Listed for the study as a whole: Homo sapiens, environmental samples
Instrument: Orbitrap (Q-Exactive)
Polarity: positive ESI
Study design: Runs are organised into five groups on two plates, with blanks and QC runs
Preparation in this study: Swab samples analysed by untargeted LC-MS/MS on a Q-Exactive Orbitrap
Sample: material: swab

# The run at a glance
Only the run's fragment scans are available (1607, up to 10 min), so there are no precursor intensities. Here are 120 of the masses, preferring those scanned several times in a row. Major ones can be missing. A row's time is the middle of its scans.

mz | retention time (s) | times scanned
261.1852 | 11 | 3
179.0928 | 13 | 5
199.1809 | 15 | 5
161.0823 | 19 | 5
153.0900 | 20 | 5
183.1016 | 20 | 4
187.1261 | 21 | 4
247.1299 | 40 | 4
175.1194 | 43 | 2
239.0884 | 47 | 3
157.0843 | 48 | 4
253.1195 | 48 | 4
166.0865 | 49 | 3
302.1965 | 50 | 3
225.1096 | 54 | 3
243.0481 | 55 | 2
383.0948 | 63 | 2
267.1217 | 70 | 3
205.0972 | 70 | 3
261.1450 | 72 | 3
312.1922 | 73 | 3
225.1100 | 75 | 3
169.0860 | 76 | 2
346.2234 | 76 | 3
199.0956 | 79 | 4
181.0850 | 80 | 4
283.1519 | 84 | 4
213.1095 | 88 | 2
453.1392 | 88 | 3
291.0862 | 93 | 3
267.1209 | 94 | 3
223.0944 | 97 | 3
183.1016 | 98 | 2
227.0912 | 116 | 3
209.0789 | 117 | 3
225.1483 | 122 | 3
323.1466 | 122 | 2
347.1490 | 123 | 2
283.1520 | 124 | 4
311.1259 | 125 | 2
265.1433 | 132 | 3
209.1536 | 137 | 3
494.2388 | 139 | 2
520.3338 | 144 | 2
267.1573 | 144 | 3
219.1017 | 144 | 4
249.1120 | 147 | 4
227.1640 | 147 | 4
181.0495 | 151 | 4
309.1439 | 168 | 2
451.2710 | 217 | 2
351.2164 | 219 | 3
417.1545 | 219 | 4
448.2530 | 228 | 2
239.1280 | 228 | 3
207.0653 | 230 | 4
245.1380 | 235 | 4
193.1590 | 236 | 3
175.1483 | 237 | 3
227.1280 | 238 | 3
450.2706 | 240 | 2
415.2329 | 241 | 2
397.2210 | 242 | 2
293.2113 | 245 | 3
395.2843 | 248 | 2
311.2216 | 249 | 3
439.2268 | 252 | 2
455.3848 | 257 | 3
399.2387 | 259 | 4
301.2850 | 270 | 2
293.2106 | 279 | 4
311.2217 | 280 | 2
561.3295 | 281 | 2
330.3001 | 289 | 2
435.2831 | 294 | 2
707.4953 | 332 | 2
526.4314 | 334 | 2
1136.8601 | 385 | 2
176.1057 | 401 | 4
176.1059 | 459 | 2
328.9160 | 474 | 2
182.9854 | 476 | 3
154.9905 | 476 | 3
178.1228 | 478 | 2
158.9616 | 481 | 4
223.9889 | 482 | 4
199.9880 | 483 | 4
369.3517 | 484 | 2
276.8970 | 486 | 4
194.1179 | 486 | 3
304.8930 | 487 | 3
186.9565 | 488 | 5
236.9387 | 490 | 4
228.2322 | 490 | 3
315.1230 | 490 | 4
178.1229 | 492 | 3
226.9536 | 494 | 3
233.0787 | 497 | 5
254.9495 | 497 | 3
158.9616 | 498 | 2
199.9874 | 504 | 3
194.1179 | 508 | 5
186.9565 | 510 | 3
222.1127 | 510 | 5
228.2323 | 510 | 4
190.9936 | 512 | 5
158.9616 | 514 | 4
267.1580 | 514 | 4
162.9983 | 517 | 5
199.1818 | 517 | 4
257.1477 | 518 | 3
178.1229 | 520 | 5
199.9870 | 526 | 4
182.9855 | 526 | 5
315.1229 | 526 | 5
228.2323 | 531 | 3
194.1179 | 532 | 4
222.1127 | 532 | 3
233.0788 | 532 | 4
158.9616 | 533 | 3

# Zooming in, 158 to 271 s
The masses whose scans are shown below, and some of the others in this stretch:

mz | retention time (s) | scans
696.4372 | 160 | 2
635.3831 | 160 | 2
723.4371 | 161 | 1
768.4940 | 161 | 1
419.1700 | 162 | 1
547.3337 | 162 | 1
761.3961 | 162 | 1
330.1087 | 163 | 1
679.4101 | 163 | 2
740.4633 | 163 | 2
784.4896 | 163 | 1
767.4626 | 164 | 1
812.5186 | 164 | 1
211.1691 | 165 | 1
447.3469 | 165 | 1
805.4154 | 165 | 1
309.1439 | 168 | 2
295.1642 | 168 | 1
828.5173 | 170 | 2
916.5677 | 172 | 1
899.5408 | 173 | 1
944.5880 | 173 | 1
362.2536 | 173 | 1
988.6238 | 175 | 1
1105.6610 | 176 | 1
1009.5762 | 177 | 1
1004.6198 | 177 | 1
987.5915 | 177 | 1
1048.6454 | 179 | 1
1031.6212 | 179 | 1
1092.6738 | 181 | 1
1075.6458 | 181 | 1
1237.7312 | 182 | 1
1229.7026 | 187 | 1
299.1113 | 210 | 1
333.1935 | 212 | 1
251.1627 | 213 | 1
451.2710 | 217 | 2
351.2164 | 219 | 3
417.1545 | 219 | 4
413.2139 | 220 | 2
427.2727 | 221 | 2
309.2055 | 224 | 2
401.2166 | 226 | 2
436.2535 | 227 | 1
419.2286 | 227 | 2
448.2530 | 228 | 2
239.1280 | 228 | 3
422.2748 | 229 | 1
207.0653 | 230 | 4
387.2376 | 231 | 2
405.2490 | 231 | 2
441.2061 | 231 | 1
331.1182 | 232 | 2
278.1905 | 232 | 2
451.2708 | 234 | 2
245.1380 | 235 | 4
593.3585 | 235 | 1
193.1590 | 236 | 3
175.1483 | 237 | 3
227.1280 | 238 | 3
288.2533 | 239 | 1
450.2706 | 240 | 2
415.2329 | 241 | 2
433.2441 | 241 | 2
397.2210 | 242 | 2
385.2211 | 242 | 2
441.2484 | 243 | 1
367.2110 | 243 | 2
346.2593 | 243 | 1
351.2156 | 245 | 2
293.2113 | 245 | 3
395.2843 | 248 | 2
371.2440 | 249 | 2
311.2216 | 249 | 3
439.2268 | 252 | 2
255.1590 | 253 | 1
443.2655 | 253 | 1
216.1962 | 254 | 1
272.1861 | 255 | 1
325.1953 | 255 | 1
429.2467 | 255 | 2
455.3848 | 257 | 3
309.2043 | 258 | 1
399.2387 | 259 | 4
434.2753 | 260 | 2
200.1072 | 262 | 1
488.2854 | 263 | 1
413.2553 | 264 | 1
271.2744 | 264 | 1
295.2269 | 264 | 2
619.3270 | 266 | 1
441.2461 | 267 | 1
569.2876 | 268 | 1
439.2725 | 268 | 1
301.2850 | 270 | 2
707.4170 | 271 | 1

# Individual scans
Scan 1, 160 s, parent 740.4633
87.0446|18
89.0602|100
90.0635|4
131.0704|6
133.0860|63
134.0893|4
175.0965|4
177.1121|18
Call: [M+NH4]+ of C32H66O17, probably HO-PEG16-OH, OCCOCCOCCOCCOCCOCCOCCOCCOCCOCCOCCOCCOCCOCCOCCOCCO. (p = 0.84). Likely class: Organooxygen compounds.
Chance of each structure for C32H66O17 [M+NH4]+:
- 84% HO-PEG16-OH, OCCOCCOCCOCCOCCOCCOCCOCCOCCOCCOCCOCCOCCOCCOCCOCCO
- 16% something else
Fragment ions:
- 177.1121: C8H17O4+
- 133.0860: C6H13O3+
- 131.0704: C6H11O3+
- 89.0602: C4H9O2+
- 87.0446: C4H7O2+

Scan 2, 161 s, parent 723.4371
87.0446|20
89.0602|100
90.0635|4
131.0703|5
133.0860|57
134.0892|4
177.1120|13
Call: Appears at about the same time as scan 1, and the two masses fit one molecule, C32H66O17, as [M+NH4]+ there and [M+H]+ here. Best structure, with high confidence: HO-PEG16-OH, OCCOCCOCCOCCOCCOCCOCCOCCOCCOCCOCCOCCOCCOCCOCCOCCO (C32H66O17, [M+H]+). (p = 0.95). Likely class: Organooxygen compounds.
Chance of each structure for C32H66O17 [M+H]+:
- 95% HO-PEG16-OH, OCCOCCOCCOCCOCCOCCOCCOCCOCCOCCOCCOCCOCCOCCOCCOCCO
- 5% something else
Fragment ions:
- 177.1120: C8H17O4+
- 133.0860: C6H13O3+
- 131.0703: C6H11O3+
- 89.0602: C4H9O2+
- 87.0446: C4H7O2+

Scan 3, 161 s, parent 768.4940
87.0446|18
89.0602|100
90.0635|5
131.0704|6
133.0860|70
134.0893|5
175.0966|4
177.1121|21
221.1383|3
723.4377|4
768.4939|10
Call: C34H74NO17+; most likely C34H70O17 as [M+NH4]+. No structure assigned. (p = 0.90). Likely class: Organooxygen compounds.
Chance of each structure for C34H70O17 [M+NH4]+:
- 7% CCC(CO)(COCCOCCOCCOCCOCCOCCOCCO)COCCOCCOCCOCCOCCOCCOCCO (in silico)
- 4% CCC(COCCOCCOCCOCCO)(COCCOCCOCCOCCOCCO)COCCOCCOCCOCCOCCO (in silico)
- 89% something else
Fragment ions:
- 768.4939: C34H74NO17+ precursor
- 177.1121: C8H17O4+
- 133.0860: C6H13O3+
- 131.0704: C6H11O3+
- 89.0602: C4H9O2+
- 87.0446: C4H7O2+

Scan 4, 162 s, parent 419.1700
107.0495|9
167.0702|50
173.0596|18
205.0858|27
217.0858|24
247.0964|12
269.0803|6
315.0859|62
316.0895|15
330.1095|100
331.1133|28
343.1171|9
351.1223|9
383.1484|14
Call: Likely syringaresinol, COc1cc(C2OCC3C(c4cc(OC)c(O)c(OC)c4)OCC23)cc(OC)c1O or a close isomer (C22H26O8, [M+H]+). (p = 0.80).
Chance of each structure for C22H26O8 [M+H]+:
- 44% syringaresinol, COc1cc(C2OCC3C(c4cc(OC)c(O)c(OC)c4)OCC23)cc(OC)c1O
- 56% something else
Fragment ions:
- 383.1484: C22H23O6+ (loss of 2 H2O)
- 351.1223: C21H19O5+
- 343.1171: C19H19O6+ (loss of C3H8O2)
- 330.1095: C18H18O6+•
- 315.0859: C17H15O6+
- 269.0803: C16H13O4+
- 247.0964: C14H15O4+
- 217.0858: C13H13O3+
- 205.0858: C12H13O3+
- 173.0596: C11H9O2+
- 167.0702: C9H11O3+
- 107.0495: C7H7O+

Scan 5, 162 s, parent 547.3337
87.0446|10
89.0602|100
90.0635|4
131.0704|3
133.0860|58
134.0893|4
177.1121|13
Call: [M+H]+ of C24H50O13, probably dodecaethylene glycol, OCCOCCOCCOCCOCCOCCOCCOCCOCCOCCOCCOCCO. (p = 0.84). Likely class: Organooxygen compounds.
Chance of each structure for C24H50O13 [M+H]+:
- 84% dodecaethylene glycol, OCCOCCOCCOCCOCCOCCOCCOCCOCCOCCOCCOCCO
- 16% something else
Fragment ions:
- 177.1121: C8H17O4+
- 133.0860: C6H13O3+
- 89.0602: C4H9O2+
- 87.0446: C4H7O2+

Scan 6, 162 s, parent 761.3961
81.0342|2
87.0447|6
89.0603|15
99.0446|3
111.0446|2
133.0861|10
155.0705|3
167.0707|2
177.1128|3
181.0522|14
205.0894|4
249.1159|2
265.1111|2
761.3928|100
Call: By mass alone: 155.0705 C8H11O3+, 133.0861 C6H13O3+, 111.0446 C6H7O2+, 99.0446 C5H7O2+, 89.0603 C4H9O2+, 87.0447 C4H7O2+, 81.0342 C5H5O+. No confident formula. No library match.

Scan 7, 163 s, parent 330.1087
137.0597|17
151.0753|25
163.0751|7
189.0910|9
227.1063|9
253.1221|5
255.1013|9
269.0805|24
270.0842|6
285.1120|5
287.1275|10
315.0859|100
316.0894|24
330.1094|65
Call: Likely metal adduct ion. (p = 0.56)

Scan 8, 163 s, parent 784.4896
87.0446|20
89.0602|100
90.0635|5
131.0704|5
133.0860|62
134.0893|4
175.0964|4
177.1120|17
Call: [M+NH4]+ of C34H70O18, probably HO-PEG17-OH, OCCOCCOCCOCCOCCOCCOCCOCCOCCOCCOCCOCCOCCOCCOCCOCCOCCO. (p = 0.87). Likely class: Organooxygen compounds.
Chance of each structure for C34H70O18 [M+NH4]+:
- 87% HO-PEG17-OH, OCCOCCOCCOCCOCCOCCOCCOCCOCCOCCOCCOCCOCCOCCOCCOCCOCCO
- 13% something else
Fragment ions:
- 177.1120: C8H17O4+
- 175.0964: C8H15O4+
- 133.0860: C6H13O3+
- 131.0704: C6H11O3+
- 89.0602: C4H9O2+
- 87.0446: C4H7O2+

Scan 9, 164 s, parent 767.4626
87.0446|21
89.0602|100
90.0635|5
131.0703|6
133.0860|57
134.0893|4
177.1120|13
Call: Elutes with scan 8, and the two masses fit one molecule, C34H70O18, as [M+NH4]+ there and [M+H]+ here. [M+H]+ of C34H70O18, probably HO-PEG17-OH, OCCOCCOCCOCCOCCOCCOCCOCCOCCOCCOCCOCCOCCOCCOCCOCCOCCO. (p = 0.80). Likely class: Organooxygen compounds.
Chance of each structure for C34H70O18 [M+H]+:
- 80% HO-PEG17-OH, OCCOCCOCCOCCOCCOCCOCCOCCOCCOCCOCCOCCOCCOCCOCCOCCOCCO
- 20% something else
Fragment ions:
- 177.1120: C8H17O4+
- 133.0860: C6H13O3+
- 131.0703: C6H11O3+
- 89.0602: C4H9O2+
- 87.0446: C4H7O2+

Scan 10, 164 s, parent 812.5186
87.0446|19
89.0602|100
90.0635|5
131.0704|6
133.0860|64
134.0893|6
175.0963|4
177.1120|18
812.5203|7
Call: C36H78NO18+; most likely C36H74O18 as [M+NH4]+. No structure assigned. This scan alone may not settle the call. (p = 0.80).
Chance of each structure for C36H74O18 [M+NH4]+:
- 26% CCC(COCCOCCOCCOCCOCCO)(COCCOCCOCCOCCOCCO)COCCOCCOCCOCCOCCO
- 3% CCC(COCCOCCOCCOCCO)(COCCOCCOCCOCCO)COCCOCCOCCOCCOCCOCCOCCO (in silico)
- 3% CCC(CO)(COCCOCCOCCOCCOCCOCCOCCO)COCCOCCOCCOCCOCCOCCOCCOCCO (in silico)
- 68% something else
Fragment ions:
- 812.5203: C36H78NO18+ precursor
- 177.1120: C8H17O4+
- 133.0860: C6H13O3+
- 131.0704: C6H11O3+
- 89.0602: C4H9O2+
- 87.0446: C4H7O2+

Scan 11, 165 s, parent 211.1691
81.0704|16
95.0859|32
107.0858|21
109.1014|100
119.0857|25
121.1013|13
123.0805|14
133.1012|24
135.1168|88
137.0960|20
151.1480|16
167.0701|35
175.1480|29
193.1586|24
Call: C13H23O2+; most likely C13H22O2 as [M+H]+. No structure assigned. (p = 0.83).
Fragment ions:
- 193.1586: C13H21O+ (loss of H2O)
- 175.1480: C13H19+ (loss of 2 H2O)
- 151.1480: C11H19+ (loss of C2H4O2)
- 137.0960: C9H13O+ (loss of C4H10O)
- 135.1168: C10H15+ (loss of C3H8O2)
- 133.1012: C10H13+
- 123.0805: C8H11O+ (loss of C5H12O)
- 121.1013: C9H13+ (loss of C4H10O2)
- 109.1014: C8H13+
- 107.0858: C8H11+
- 95.0859: C7H11+
- 81.0704: C6H9+

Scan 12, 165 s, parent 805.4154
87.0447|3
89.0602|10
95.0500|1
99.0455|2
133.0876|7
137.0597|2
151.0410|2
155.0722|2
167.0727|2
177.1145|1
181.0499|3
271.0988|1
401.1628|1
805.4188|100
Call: By mass alone: 95.0500 C6H7O+, 89.0602 C4H9O2+, 87.0447 C4H7O2+. No confident formula. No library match.

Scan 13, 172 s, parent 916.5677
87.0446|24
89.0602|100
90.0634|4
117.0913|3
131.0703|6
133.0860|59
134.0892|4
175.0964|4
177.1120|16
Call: [M+NH4]+ of C40H82O21, probably OCCOCCOCCOCCOCCOCCOCCOCCOCCOCCOCCOCCOCCOCCOCCOCCOCCOCCOCCOCCO. (p = 0.77). Likely class: Organooxygen compounds.
Chance of each structure for C40H82O21 [M+NH4]+:
- 77% OCCOCCOCCOCCOCCOCCOCCOCCOCCOCCOCCOCCOCCOCCOCCOCCOCCOCCOCCOCCO
- 23% something else
Fragment ions:
- 177.1120: C8H17O4+
- 175.0964: C8H15O4+
- 133.0860: C6H13O3+
- 131.0703: C6H11O3+
- 89.0602: C4H9O2+
- 87.0446: C4H7O2+

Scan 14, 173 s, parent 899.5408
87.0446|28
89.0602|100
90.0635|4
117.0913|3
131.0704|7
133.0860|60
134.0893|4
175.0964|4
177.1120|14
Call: Appears at about the same time as scan 13, and together they fit one molecule, C40H82O21, as [M+NH4]+ there and [M+H]+ here. The ion is then C40H83O21+.
Fragment ions:
- 177.1120: C8H17O4+
- 133.0860: C6H13O3+
- 131.0704: C6H11O3+
- 89.0602: C4H9O2+
- 87.0446: C4H7O2+

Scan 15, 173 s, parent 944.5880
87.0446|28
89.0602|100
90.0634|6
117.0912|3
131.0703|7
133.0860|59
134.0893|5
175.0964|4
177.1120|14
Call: By mass alone: 133.0860 C6H13O3+, 131.0703 C6H11O3+, 89.0602 C4H9O2+, 87.0446 C4H7O2+. No confident formula. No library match.

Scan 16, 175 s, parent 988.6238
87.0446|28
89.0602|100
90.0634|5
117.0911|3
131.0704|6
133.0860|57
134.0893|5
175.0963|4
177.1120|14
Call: Ion formula probably C44H94NO22+. (p = 0.52).
Chance of each structure for C44H90O22 [M+NH4]+:
- 8% OCCOCCOCCOCCOCCOCCOCCOCCOCCOCCOCCCCOCCOCCOCCOCCOCCOCCOCCOCCOCCOCCO
- 8% CCOCCOCCOCCOCCOCCOCCOCCOCCOCCOCCOCCOCCOCCOCCOCCOCCOCCOCCOCCOCCOCCO (in silico)
- 84% something else
Fragment ions:
- 177.1120: C8H17O4+
- 133.0860: C6H13O3+
- 131.0704: C6H11O3+
- 89.0602: C4H9O2+
- 87.0446: C4H7O2+

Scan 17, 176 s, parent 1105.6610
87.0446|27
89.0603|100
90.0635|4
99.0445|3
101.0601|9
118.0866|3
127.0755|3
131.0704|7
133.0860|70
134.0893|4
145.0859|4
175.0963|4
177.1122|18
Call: By mass alone: 133.0860 C6H13O3+, 131.0704 C6H11O3+, 101.0601 C5H9O2+, 89.0603 C4H9O2+, 87.0446 C4H7O2+. No confident formula. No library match.

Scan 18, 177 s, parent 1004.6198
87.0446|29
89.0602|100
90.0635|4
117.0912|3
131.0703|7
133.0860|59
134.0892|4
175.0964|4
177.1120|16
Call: [M+NH4]+ of C44H90O23, probably OCCOCCOCCOCCOCCOCCOCCOCCOCCOCCOCCOCCOCCOCCOCCOCCOCCOCCOCCOCCOCCOCCO. (p = 0.75). Likely class: Organooxygen compounds.
Chance of each structure for C44H90O23 [M+NH4]+:
- 75% OCCOCCOCCOCCOCCOCCOCCOCCOCCOCCOCCOCCOCCOCCOCCOCCOCCOCCOCCOCCOCCOCCO
- 25% something else
Fragment ions:
- 177.1120: C8H17O4+
- 175.0964: C8H15O4+
- 133.0860: C6H13O3+
- 131.0703: C6H11O3+
- 89.0602: C4H9O2+
- 87.0446: C4H7O2+

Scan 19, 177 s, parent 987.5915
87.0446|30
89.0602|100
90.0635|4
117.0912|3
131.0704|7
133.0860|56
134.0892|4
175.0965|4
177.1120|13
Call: Comes out with scan 18, and the two masses fit one molecule, C44H90O23, as [M+NH4]+ there and [M+H]+ here. The ion is then C44H91O23+.
Fragment ions:
- 177.1120: C8H17O4+
- 175.0965: C8H15O4+
- 133.0860: C6H13O3+
- 131.0704: C6H11O3+
- 89.0602: C4H9O2+
- 87.0446: C4H7O2+

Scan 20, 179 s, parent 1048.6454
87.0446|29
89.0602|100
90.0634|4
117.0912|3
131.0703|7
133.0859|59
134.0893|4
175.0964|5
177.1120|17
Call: Tentatively OCCOCCOCCOCCOCCOCCOCCOCCOCCOCCOCCOCCOCCOCCOCCOCCOCCOCCOCCOCCOCCOCCOCCO (C46H94O24, [M+NH4]+). (p = 0.67).
Chance of each structure for C46H94O24 [M+NH4]+:
- 67% OCCOCCOCCOCCOCCOCCOCCOCCOCCOCCOCCOCCOCCOCCOCCOCCOCCOCCOCCOCCOCCOCCOCCO
- 33% something else
Fragment ions:
- 177.1120: C8H17O4+
- 175.0964: C8H15O4+
- 133.0859: C6H13O3+
- 131.0703: C6H11O3+
- 89.0602: C4H9O2+
- 87.0446: C4H7O2+

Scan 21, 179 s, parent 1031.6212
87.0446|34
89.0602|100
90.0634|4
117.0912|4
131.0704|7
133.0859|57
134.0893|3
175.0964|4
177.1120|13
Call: Comes out with scan 20, and together they fit one molecule, C46H94O24, as [M+NH4]+ there and [M+H]+ here. The ion is then C46H95O24+.
Fragment ions:
- 177.1120: C8H17O4+
- 175.0964: C8H15O4+
- 133.0859: C6H13O3+
- 131.0704: C6H11O3+
- 89.0602: C4H9O2+
- 87.0446: C4H7O2+

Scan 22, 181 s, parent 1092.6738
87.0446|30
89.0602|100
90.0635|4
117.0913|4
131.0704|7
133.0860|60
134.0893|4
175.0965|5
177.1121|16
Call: [M+NH4]+ of C48H98O25, probably OCCOCCOCCOCCOCCOCCOCCOCCOCCOCCOCCOCCOCCOCCOCCOCCOCCOCCOCCOCCOCCOCCOCCOCCO. (p = 0.71).
Chance of each structure for C48H98O25 [M+NH4]+:
- 71% OCCOCCOCCOCCOCCOCCOCCOCCOCCOCCOCCOCCOCCOCCOCCOCCOCCOCCOCCOCCOCCOCCOCCOCCO
- 29% something else
Fragment ions:
- 177.1121: C8H17O4+
- 175.0965: C8H15O4+
- 133.0860: C6H13O3+
- 131.0704: C6H11O3+
- 89.0602: C4H9O2+
- 87.0446: C4H7O2+

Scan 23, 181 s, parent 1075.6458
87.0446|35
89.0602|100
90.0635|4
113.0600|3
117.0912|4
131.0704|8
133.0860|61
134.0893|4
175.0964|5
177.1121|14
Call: Elutes with scan 22, and together they fit one molecule, C48H98O25, as [M+NH4]+ there and [M+H]+ here. The ion is then C48H99O25+.
Fragment ions:
- 177.1121: C8H17O4+
- 175.0964: C8H15O4+
- 133.0860: C6H13O3+
- 131.0704: C6H11O3+
- 117.0912: C6H13O2+
- 89.0602: C4H9O2+
- 87.0446: C4H7O2+

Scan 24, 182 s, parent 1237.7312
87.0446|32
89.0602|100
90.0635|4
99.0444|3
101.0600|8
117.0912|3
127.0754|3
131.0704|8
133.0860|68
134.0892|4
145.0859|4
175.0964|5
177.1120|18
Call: By mass alone: 133.0860 C6H13O3+, 131.0704 C6H11O3+, 101.0600 C5H9O2+, 89.0602 C4H9O2+, 87.0446 C4H7O2+. No confident formula. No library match.

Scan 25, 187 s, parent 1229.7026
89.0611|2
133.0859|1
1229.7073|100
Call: Ion formula probably C56H109O28+. This ion alone may not settle the call.

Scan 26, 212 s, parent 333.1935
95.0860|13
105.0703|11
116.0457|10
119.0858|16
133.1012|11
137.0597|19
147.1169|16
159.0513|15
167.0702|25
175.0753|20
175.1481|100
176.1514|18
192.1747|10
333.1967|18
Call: Losses from the precursor: C2H8NO4P to 192.1747. By mass alone: 147.1169 C11H15+, 133.1012 C10H13+, 119.0858 C9H11+, 105.0703 C8H9+, 95.0860 C7H11+. No confident formula. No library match.

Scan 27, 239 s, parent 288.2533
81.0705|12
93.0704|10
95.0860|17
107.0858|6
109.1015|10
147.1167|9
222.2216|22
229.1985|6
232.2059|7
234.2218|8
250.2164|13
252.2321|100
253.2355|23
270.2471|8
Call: C16H34NO3+; most likely C16H33NO3 as [M+H]+. No structure assigned. (p = 0.90).
Fragment ions:
- 252.2321: C16H30NO+ (loss of 2 H2O)
- 234.2218: C16H28N+ (loss of 3 H2O)
- 222.2216: C15H28N+
- 147.1167: C11H15+
- 109.1015: C8H13+
- 107.0858: C8H11+
- 95.0860: C7H11+
- 93.0704: C7H9+
- 81.0705: C6H9+

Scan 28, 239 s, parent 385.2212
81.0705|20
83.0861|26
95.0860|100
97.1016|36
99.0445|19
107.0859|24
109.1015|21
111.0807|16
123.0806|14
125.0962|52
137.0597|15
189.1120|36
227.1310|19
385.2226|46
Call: Ion formula probably C20H33O7+. This ion alone may not settle the call. (p = 0.88).
Fragment ions:
- 385.2226: C20H33O7+ precursor
- 189.1120: C9H17O4+
- 137.0597: C8H9O2+
- 125.0962: C8H13O+
- 123.0806: C8H11O+
- 111.0807: C7H11O+
- 109.1015: C8H13+
- 107.0859: C8H11+
- 99.0445: C5H7O2+
- 97.1016: C7H13+
- 95.0860: C7H11+
- 83.0861: C6H11+
- 81.0705: C6H9+

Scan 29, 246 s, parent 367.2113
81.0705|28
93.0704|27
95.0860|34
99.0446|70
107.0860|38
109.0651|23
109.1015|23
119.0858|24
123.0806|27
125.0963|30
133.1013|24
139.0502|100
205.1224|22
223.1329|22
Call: C20H31O6+; most likely C20H30O6 as [M+H]+. No structure assigned. This scan alone may not settle the call. (p = 0.87).
Chance of each structure for C20H30O6 [M+H]+:
- 11% bis(6-hydroxyhexyl) benzene-1,3-dicarboxylate, O=C(OCCCCCCO)c1cccc(C(=O)OCCCCCCO)c1
- 6% bis(6-hydroxyhexyl) benzene-1,4-dicarboxylate, O=C(OCCCCCCO)c1ccc(C(=O)OCCCCCCO)cc1
- 83% something else
Fragment ions:
- 223.1329: C13H19O3+
- 205.1224: C13H17O2+
- 133.1013: C10H13+
- 125.0963: C8H13O+
- 123.0806: C8H11O+
- 119.0858: C9H11+
- 109.1015: C8H13+
- 109.0651: C7H9O+
- 107.0860: C8H11+
- 99.0446: C5H7O2+
- 95.0860: C7H11+
- 93.0704: C7H9+
- 81.0705: C6H9+

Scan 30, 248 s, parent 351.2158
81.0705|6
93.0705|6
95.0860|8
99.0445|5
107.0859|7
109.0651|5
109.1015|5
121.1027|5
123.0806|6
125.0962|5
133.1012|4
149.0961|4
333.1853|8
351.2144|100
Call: Ion formula probably C18H32NaO5+. This ion alone may not settle the call. (p = 0.84).
Fragment ions:
- 351.2144: C18H32NaO5+ precursor
- 149.0961: C10H13O+
- 133.1012: C10H13+
- 125.0962: C8H13O+
- 123.0806: C8H11O+
- 109.1015: C8H13+
- 109.0651: C7H9O+
- 107.0859: C8H11+
- 99.0445: C5H7O2+
- 95.0860: C7H11+
- 93.0705: C7H9+
- 81.0705: C6H9+

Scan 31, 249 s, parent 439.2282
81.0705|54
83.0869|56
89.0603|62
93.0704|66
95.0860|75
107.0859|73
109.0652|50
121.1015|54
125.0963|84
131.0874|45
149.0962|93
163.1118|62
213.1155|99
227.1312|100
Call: By mass alone: 163.1118 C11H15O+, 149.0962 C10H13O+, 125.0963 C8H13O+, 121.1015 C9H13+, 109.0652 C7H9O+, 107.0859 C8H11+, 95.0860 C7H11+, 93.0704 C7H9+, 89.0603 C4H9O2+, 81.0705 C6H9+. No confident formula. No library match.

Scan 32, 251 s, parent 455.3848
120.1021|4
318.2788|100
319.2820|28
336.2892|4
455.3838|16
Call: Ion formula probably C26H51N2O4+. This ion alone may not settle the call.

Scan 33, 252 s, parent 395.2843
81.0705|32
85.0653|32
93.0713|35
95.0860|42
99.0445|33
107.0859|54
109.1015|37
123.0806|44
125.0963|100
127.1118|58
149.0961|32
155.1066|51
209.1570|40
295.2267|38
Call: By mass alone: 149.0961 C10H13O+, 127.1118 C8H15O+, 125.0963 C8H13O+, 123.0806 C8H11O+, 109.1015 C8H13+, 107.0859 C8H11+, 99.0445 C5H7O2+, 95.0860 C7H11+, 85.0653 C5H9O+, 81.0705 C6H9+. No confident formula. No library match.

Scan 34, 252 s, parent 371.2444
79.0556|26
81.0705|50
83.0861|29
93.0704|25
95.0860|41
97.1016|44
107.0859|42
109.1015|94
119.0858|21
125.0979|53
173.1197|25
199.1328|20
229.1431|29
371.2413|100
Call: Ion formula probably C20H35O6+. This scan alone may not settle the call. (p = 0.74).
Fragment ions:
- 371.2413: C20H35O6+ precursor
- 229.1431: C12H21O4+
- 199.1328: C11H19O3+
- 119.0858: C9H11+
- 109.1015: C8H13+
- 107.0859: C8H11+
- 97.1016: C7H13+
- 95.0860: C7H11+
- 93.0704: C7H9+
- 83.0861: C6H11+
- 81.0705: C6H9+

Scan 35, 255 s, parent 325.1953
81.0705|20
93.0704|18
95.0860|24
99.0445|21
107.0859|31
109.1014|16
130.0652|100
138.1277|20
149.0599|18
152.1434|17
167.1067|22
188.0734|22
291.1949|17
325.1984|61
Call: By mass alone: 152.1434 C10H18N+, 138.1277 C9H16N+, 109.1014 C8H13+, 107.0859 C8H11+, 99.0445 C5H7O2+, 95.0860 C7H11+, 93.0704 C7H9+, 81.0705 C6H9+. Ranked ion formulas (unconfirmed): C17H29N2O2S+, score 0.42. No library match.

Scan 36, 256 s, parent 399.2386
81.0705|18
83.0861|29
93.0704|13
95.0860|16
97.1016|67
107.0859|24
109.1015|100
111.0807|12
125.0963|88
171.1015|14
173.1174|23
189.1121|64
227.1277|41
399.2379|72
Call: C21H35O7+; most likely C21H34O7 as [M+H]+. No structure assigned. (p = 0.72).
Fragment ions:
- 399.2379: C21H35O7+ precursor
- 227.1277: C12H19O4+
- 189.1121: C9H17O4+
- 173.1174: C9H17O3+
- 171.1015: C9H15O3+
- 125.0963: C8H13O+
- 111.0807: C7H11O+
- 109.1015: C8H13+
- 107.0859: C8H11+
- 97.1016: C7H13+
- 95.0860: C7H11+
- 93.0704: C7H9+
- 83.0861: C6H11+
- 81.0705: C6H9+

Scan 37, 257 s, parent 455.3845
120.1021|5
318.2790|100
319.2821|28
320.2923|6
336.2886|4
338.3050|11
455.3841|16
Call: Ion formula probably C26H51N2O4+. This ion alone may not settle the call.

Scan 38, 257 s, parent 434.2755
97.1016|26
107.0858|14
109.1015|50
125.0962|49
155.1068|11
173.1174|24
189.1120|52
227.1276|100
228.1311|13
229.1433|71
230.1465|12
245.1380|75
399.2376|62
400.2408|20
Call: C21H40NO8+; most likely C21H36O8 as [M+NH4]+. No structure assigned. (p = 0.99).
Fragment ions:
- 399.2376: C21H35O7+ (loss of H2O + NH3)
- 245.1380: C12H21O5+
- 229.1433: C12H21O4+
- 227.1276: C12H19O4+
- 189.1120: C9H17O4+
- 173.1174: C9H17O3+
- 155.1068: C9H15O2+
- 125.0962: C8H13O+
- 109.1015: C8H13+
- 107.0858: C8H11+
- 97.1016: C7H13+

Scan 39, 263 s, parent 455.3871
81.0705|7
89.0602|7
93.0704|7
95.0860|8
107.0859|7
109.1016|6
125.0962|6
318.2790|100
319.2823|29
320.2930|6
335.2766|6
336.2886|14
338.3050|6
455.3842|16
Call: By mass alone: 125.0962 C8H13O+, 109.1016 C8H13+, 107.0859 C8H11+, 95.0860 C7H11+, 93.0704 C7H9+, 89.0602 C4H9O2+, 81.0705 C6H9+. No confident formula. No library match.

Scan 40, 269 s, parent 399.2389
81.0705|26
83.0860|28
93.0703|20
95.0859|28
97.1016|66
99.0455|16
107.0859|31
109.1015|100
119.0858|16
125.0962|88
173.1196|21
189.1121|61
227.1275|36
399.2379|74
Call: Appears at about the same time as scan 38, and the two masses fit one molecule, C21H36O8, as [M+NH4]+ there and [M+H-H2O]+ here. That would make the ion C21H35O7+.
Fragment ions:
- 399.2379: C21H35O7+ precursor
- 227.1275: C12H19O4+
- 189.1121: C9H17O4+
- 125.0962: C8H13O+
- 119.0858: C9H11+
- 109.1015: C8H13+
- 107.0859: C8H11+
- 97.1016: C7H13+
- 95.0859: C7H11+
- 93.0703: C7H9+
- 83.0860: C6H11+
- 81.0705: C6H9+

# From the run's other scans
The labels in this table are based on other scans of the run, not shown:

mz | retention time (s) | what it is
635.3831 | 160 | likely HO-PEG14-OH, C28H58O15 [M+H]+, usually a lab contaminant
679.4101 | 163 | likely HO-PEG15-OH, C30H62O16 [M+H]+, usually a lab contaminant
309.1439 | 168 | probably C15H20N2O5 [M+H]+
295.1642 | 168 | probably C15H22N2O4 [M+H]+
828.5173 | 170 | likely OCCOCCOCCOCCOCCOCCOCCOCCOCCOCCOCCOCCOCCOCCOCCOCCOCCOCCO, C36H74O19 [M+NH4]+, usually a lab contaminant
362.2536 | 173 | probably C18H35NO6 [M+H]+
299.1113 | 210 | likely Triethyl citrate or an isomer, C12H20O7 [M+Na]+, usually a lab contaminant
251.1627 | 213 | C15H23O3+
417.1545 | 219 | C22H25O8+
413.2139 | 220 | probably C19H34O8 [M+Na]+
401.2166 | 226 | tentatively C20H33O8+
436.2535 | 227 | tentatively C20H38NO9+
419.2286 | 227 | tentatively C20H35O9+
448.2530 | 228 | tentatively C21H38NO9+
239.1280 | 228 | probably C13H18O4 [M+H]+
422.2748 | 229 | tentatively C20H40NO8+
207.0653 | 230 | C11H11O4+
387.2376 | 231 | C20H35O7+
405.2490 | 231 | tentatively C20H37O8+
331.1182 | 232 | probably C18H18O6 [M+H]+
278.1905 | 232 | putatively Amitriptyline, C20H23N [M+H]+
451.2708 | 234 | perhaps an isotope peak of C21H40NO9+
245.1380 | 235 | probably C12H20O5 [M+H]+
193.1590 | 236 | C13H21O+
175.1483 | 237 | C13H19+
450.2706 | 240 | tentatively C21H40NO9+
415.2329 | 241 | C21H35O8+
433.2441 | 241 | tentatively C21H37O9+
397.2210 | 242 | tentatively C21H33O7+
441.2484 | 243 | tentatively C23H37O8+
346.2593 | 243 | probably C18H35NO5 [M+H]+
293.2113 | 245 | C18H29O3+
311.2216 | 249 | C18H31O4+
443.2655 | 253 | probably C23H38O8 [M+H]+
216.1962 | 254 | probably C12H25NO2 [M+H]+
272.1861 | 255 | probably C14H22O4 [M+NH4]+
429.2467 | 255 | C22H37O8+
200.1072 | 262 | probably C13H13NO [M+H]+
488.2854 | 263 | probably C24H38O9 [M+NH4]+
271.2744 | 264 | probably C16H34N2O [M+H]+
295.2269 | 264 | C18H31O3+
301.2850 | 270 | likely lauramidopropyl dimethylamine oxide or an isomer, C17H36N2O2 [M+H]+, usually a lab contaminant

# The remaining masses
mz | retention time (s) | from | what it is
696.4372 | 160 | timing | probably [M+NH4]+ of the molecule that gives 679.4101 (likely HO-PEG15-OH), usually a lab contaminant
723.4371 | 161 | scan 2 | HO-PEG16-OH, C32H66O17 [M+H]+, usually a lab contaminant
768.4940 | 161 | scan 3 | probably C34H70O17 [M+NH4]+, in a PEG-type series, so probably a contaminant
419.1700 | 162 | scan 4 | likely syringaresinol or an isomer, C22H26O8 [M+H]+
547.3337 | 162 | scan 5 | likely dodecaethylene glycol, C24H50O13 [M+H]+, usually a lab contaminant
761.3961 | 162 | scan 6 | unlabelled
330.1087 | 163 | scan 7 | probably a metal adduct ion
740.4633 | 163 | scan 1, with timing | probably [M+NH4]+ of the molecule that gives 723.4371 (HO-PEG16-OH), usually a lab contaminant
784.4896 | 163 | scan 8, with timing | probably [M+NH4]+ of the molecule that gives 767.4626 (likely HO-PEG17-OH), usually a lab contaminant
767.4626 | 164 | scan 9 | likely HO-PEG17-OH, C34H70O18 [M+H]+, usually a lab contaminant
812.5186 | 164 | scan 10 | probably C36H74O18 [M+NH4]+, in a PEG-type series, so probably a contaminant
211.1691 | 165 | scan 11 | probably C13H22O2 [M+H]+
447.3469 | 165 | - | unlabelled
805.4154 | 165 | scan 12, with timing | probably [M+K]+ of the molecule that gives 767.4626 (likely HO-PEG17-OH), usually a lab contaminant
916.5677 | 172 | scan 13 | likely OCCOCCOCCOCCOCCOCCOCCOCCOCCOCCOCCOCCOCCOCCOCCOCCOCCOCCOCCOCCO, C40H82O21 [M+NH4]+, usually a lab contaminant
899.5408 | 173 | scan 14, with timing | probably [M+H]+ of the molecule that gives 916.5677 (C40H82O21), usually a lab contaminant
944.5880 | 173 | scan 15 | unlabelled
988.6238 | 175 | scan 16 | tentatively C44H94NO22+
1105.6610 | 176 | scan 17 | unlabelled
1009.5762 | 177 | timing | probably [M+Na]+ of the molecule that gives 1004.6198 (C44H90O23), usually a lab contaminant
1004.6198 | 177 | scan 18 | likely OCCOCCOCCOCCOCCOCCOCCOCCOCCOCCOCCOCCOCCOCCOCCOCCOCCOCCOCCOCCOCCOCCO, C44H90O23 [M+NH4]+, usually a lab contaminant
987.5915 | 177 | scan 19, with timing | probably [M+H]+ of the molecule that gives 1004.6198 (C44H90O23), usually a lab contaminant
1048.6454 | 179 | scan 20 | tentatively OCCOCCOCCOCCOCCOCCOCCOCCOCCOCCOCCOCCOCCOCCOCCOCCOCCOCCOCCOCCOCCOCCOCCO, C46H94O24 [M+NH4]+, usually a lab contaminant
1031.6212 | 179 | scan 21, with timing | probably [M+H]+ of the molecule that gives 1048.6454 (C46H94O24), usually a lab contaminant
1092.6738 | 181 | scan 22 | likely OCCOCCOCCOCCOCCOCCOCCOCCOCCOCCOCCOCCOCCOCCOCCOCCOCCOCCOCCOCCOCCOCCOCCOCCO, C48H98O25 [M+NH4]+, usually a lab contaminant
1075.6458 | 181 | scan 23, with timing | probably [M+H]+ of the molecule that gives 1092.6738 (C48H98O25), usually a lab contaminant
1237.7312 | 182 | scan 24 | unlabelled
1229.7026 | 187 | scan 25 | tentatively C56H109O28+
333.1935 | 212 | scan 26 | unlabelled
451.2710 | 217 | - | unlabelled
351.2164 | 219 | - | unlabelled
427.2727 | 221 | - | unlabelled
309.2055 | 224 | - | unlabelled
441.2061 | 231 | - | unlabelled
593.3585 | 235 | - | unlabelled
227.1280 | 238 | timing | probably [M+H-H2O]+ of the molecule that gives 245.1380 (C12H20O5)
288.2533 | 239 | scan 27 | probably C16H33NO3 [M+H]+
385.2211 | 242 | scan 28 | tentatively C20H33O7+
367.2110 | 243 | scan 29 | probably C20H30O6 [M+H]+
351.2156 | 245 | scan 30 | tentatively C18H32NaO5+
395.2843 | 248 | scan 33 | unlabelled
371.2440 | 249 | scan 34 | tentatively C20H35O6+
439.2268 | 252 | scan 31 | unlabelled
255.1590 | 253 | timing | probably [M+H]+ of the molecule that gives 272.1861 (C14H22O4)
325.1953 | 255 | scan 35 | unlabelled
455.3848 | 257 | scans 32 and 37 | tentatively C26H51N2O4+
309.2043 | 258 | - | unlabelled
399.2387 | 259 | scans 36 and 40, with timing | probably [M+H-H2O]+ of the molecule that gives 434.2753 (C21H36O8)
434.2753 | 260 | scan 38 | probably C21H36O8 [M+NH4]+
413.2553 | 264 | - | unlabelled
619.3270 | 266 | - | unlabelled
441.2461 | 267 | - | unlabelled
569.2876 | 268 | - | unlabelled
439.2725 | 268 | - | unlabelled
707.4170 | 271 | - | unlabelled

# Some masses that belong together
- At 161 s, 2 masses probably come from one molecule, HO-PEG16-OH (C32H66O17), usually a lab contaminant: 723.4371 [M+H]+ and 740.4633 [M+NH4]+.
- At 163 s, 2 masses probably come from one molecule, likely HO-PEG15-OH (C30H62O16), usually a lab contaminant: 679.4101 [M+H]+ and 696.4372 [M+NH4]+.
- At 164 s, 3 masses probably come from one molecule, likely HO-PEG17-OH (C34H70O18), usually a lab contaminant: 767.4626 [M+H]+, 784.4896 [M+NH4]+ and 805.4154 [M+K]+.
- At 172 s, 2 masses probably come from one molecule, likely OCCOCCOCCOCCOCCOCCOCCOCCOCCOCCOCCOCCOCCOCCOCCOCCOCCOCCOCCOCCO (C40H82O21), usually a lab contaminant: 916.5677 [M+NH4]+ and 899.5408 [M+H]+.
- At 177 s, 3 masses probably come from one molecule, likely OCCOCCOCCOCCOCCOCCOCCOCCOCCOCCOCCOCCOCCOCCOCCOCCOCCOCCOCCOCCOCCOCCO (C44H90O23), usually a lab contaminant: 1004.6198 [M+NH4]+, 987.5915 [M+H]+ and 1009.5762 [M+Na]+.
- At 179 s, 2 masses probably come from one molecule, tentatively OCCOCCOCCOCCOCCOCCOCCOCCOCCOCCOCCOCCOCCOCCOCCOCCOCCOCCOCCOCCOCCOCCOCCO (C46H94O24), usually a lab contaminant: 1048.6454 [M+NH4]+ and 1031.6212 [M+H]+.
- At 181 s, 2 masses probably come from one molecule, likely OCCOCCOCCOCCOCCOCCOCCOCCOCCOCCOCCOCCOCCOCCOCCOCCOCCOCCOCCOCCOCCOCCOCCOCCO (C48H98O25), usually a lab contaminant: 1092.6738 [M+NH4]+ and 1075.6458 [M+H]+.
- At 235 s, 2 masses probably come from one molecule, C12H20O5: 245.1380 [M+H]+ and 227.1280 [M+H-H2O]+.
- At 255 s, 2 masses probably come from one molecule, C14H22O4: 272.1861 [M+NH4]+ and 255.1590 [M+H]+.
- At 260 s, 2 masses probably come from one molecule, C21H36O8: 434.2753 [M+NH4]+ and 399.2387 [M+H-H2O]+.